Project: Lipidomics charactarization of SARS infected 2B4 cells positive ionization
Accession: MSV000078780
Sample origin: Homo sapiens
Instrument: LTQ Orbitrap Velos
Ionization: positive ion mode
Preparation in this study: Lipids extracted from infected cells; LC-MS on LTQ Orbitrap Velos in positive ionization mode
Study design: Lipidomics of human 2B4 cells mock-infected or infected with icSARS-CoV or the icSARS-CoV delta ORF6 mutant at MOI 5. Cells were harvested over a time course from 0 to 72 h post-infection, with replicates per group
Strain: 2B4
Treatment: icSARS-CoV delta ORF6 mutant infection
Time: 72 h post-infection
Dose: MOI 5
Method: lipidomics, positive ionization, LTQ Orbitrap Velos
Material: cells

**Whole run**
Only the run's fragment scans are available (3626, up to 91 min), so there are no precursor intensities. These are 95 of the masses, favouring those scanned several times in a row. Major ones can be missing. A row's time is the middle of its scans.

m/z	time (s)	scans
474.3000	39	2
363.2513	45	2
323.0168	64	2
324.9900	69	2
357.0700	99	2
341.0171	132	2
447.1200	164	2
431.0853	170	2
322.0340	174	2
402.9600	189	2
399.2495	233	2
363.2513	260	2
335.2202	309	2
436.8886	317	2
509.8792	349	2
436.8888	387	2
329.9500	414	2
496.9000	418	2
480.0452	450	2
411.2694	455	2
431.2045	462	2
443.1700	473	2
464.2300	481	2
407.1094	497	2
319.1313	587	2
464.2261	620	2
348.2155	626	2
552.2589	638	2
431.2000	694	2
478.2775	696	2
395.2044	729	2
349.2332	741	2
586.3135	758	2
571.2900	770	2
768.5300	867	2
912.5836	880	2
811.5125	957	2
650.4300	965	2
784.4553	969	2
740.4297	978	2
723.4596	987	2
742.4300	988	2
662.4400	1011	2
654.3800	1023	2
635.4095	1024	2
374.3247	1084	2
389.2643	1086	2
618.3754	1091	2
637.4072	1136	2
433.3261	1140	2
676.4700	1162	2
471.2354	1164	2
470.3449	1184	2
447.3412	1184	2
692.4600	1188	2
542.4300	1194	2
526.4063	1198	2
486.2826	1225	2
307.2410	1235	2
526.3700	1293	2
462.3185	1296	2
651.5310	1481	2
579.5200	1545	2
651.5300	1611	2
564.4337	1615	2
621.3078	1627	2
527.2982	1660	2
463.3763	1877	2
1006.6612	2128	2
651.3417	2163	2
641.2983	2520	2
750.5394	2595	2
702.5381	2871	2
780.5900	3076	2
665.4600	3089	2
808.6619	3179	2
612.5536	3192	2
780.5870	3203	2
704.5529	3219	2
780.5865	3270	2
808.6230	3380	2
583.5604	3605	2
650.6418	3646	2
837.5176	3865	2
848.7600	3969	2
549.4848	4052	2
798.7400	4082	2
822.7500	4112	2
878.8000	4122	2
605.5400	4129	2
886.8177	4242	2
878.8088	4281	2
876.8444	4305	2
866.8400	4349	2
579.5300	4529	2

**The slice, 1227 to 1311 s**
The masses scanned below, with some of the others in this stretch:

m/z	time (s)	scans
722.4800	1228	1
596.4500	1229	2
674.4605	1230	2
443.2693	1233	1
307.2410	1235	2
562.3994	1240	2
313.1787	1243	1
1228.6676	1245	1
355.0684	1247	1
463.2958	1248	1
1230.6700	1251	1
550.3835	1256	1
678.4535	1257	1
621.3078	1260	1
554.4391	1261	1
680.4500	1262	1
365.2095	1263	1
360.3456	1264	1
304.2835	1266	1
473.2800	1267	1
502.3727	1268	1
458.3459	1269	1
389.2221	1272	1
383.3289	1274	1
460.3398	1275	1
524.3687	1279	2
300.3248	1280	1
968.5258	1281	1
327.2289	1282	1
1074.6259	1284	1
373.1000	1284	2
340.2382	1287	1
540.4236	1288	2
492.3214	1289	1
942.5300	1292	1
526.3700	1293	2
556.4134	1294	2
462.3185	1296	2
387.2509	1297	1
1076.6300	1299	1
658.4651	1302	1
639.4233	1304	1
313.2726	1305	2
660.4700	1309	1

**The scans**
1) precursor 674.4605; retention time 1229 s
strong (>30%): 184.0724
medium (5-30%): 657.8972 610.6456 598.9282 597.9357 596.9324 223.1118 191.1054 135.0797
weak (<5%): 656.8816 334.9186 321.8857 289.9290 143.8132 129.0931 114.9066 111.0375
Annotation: Low-mass fragments fit 135.0797 C9H11O+. Ranked ion formulas (unconfirmed): C39H64NO8+ 0.11. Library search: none.

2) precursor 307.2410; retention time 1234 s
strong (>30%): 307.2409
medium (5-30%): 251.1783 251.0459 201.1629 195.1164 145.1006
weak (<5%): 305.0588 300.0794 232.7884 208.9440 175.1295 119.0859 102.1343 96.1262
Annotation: Precursor loses C4H8 to 251.1783. Low-mass fragments fit 145.1006 C11H13+. No confident formula. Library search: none.

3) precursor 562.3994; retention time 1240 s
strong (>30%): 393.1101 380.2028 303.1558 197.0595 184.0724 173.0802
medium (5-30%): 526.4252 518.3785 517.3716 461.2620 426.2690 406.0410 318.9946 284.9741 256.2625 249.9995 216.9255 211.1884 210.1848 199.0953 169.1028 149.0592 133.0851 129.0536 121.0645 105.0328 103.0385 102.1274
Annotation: Low-mass fragments fit 173.0802 C8H13O4+, 133.0851 C6H13O3+, 121.0645 C8H9O+, 103.0385 C4H7O3+, 102.1274 C6H16N+. No confident formula. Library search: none.

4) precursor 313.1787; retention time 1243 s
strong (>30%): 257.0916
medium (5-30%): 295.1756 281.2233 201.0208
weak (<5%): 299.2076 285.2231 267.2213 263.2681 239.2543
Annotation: Ion formula probably C20H25O3+. This scan alone may not settle the call. Some main peaks are unassigned, so the spectrum may be mixed.

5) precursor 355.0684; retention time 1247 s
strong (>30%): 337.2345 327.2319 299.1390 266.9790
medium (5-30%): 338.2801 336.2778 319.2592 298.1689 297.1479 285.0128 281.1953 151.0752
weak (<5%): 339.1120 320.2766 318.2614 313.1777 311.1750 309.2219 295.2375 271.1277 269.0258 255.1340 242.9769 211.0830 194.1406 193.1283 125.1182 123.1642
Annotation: Reads as siloxane background ion. This scan alone may not settle the call.

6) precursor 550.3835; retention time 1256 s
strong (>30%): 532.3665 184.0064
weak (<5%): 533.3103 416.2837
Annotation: Ion formula probably C28H57NO7P+.

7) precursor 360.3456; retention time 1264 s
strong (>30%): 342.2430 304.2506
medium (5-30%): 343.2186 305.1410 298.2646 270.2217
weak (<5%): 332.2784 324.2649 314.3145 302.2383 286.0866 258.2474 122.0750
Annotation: Composition C21H46NO3+; not identified further. This scan alone may not settle the call. Some main peaks are unassigned, so the spectrum may be mixed.

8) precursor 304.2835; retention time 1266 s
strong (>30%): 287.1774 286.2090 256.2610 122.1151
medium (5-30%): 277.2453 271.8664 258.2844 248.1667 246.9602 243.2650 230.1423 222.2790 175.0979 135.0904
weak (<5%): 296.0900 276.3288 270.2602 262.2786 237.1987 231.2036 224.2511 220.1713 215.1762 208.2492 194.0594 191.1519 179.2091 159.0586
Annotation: Ion formula probably C17H38NO3+. This scan alone may not settle the call.

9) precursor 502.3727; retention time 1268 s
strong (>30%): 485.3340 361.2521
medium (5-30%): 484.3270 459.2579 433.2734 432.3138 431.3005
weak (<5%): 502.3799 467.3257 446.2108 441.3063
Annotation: No confident formula. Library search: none.

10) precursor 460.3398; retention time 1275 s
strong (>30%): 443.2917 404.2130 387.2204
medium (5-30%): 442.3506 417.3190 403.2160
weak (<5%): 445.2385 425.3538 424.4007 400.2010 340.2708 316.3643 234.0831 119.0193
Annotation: Composition C28H46NO4+; not identified further. This scan alone may not settle the call. Some main peaks are unassigned, so the spectrum may be mixed.

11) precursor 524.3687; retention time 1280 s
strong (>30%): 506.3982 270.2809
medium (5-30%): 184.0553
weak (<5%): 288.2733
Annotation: Composition C26H55NO7P+; not identified further. This scan alone may not settle the call. Some main peaks are unassigned, so the spectrum may be mixed.

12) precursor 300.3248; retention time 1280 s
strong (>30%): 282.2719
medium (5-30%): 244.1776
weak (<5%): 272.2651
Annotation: Composition C19H42NO+; not identified further. This scan alone may not settle the call. Some main peaks are unassigned, so the spectrum may be mixed.

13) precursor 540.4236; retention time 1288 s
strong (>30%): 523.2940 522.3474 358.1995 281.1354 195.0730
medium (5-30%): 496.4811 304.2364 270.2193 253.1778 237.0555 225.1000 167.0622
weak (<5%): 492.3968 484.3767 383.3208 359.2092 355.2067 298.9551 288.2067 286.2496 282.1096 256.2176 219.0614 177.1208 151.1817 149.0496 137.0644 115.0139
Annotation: Ion formula probably C31H58NO6+. Some main peaks are unassigned, so the spectrum may be mixed.

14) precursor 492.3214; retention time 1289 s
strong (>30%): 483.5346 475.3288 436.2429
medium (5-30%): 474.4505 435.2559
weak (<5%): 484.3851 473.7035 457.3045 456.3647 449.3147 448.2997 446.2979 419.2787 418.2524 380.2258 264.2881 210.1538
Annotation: Composition C28H47NO4P+; not identified further. This ion alone may not settle the call. Some main peaks are unassigned, so the spectrum may be mixed.

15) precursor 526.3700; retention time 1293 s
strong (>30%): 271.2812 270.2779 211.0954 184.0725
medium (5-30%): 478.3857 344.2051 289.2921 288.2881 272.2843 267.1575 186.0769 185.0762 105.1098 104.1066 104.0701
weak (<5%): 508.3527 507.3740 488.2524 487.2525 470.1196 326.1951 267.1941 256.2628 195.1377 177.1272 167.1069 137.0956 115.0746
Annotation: Low-mass fragments fit 104.1066 C5H14NO+, 104.0701 C4H10NO2+. Possible markers: 104.1066 (choline). No confident formula. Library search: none.

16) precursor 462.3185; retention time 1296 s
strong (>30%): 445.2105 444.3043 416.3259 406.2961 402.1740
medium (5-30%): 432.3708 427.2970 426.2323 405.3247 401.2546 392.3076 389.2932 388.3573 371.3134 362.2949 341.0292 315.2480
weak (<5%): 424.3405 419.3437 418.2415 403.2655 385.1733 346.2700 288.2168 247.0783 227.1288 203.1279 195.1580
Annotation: Ion formula probably C27H44NO5+.

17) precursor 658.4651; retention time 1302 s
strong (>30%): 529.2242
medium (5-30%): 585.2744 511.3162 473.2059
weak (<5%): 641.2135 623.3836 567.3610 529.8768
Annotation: Composition C39H64NO7+; not identified further. This scan alone may not settle the call. Some main peaks are unassigned, so the spectrum may be mixed.

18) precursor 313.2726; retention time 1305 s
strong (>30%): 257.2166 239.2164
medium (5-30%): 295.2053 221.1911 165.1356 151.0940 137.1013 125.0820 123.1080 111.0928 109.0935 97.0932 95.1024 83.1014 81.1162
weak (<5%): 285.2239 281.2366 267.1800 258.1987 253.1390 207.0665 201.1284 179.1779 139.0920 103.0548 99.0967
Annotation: Ion formula probably C19H37O3+. This scan alone may not settle the call. Some main peaks are unassigned, so the spectrum may be mixed.

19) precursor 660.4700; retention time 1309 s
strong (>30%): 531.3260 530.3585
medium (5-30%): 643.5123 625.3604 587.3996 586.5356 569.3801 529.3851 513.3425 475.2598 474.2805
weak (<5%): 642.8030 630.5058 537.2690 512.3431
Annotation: Ion formula probably C39H64NO7+. The selected precursor is its M+2 isotope peak.

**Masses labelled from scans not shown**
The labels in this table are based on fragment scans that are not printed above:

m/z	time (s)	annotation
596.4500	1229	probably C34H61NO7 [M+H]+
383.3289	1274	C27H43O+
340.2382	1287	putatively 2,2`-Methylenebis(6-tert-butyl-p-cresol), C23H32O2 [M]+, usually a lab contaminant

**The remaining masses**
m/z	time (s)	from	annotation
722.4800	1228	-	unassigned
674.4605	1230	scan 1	unassigned
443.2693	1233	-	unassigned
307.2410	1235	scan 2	unassigned
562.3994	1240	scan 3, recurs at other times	unassigned (perhaps background, or a peak's tail)
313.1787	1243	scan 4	tentatively C20H25O3+ (the spectrum may be mixed)
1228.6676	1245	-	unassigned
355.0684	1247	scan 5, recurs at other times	probably a siloxane background ion (perhaps background, or a peak's tail)
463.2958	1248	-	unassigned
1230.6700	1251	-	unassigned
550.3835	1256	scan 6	tentatively C28H57NO7P+
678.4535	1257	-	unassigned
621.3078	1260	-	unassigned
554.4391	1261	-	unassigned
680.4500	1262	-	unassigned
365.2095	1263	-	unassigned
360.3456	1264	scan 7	probably C21H46NO3+ (the spectrum may be mixed)
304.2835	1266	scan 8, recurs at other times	tentatively C17H38NO3+ (perhaps background, or a peak's tail)
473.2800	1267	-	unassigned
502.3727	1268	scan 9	unassigned
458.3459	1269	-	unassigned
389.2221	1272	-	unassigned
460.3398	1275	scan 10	probably C28H46NO4+ (the spectrum may be mixed)
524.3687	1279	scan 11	probably C26H55NO7P+ (the spectrum may be mixed)
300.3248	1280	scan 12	probably C19H42NO+ (the spectrum may be mixed)
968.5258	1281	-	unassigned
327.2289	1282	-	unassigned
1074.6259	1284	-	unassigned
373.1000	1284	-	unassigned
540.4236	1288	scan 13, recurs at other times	tentatively C31H58NO6+ (the spectrum may be mixed) (perhaps background, or a peak's tail)
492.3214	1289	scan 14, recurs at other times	probably C28H47NO4P+ (the spectrum may be mixed) (perhaps background, or a peak's tail)
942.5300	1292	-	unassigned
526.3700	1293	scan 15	unassigned
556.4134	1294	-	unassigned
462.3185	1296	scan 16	tentatively C27H44NO5+
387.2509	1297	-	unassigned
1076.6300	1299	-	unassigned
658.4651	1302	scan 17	probably C39H64NO7+ (the spectrum may be mixed)
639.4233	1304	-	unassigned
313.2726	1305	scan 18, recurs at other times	tentatively C19H37O3+ (the spectrum may be mixed) (perhaps background, or a peak's tail)
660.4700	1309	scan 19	perhaps an isotope peak of C39H64NO7+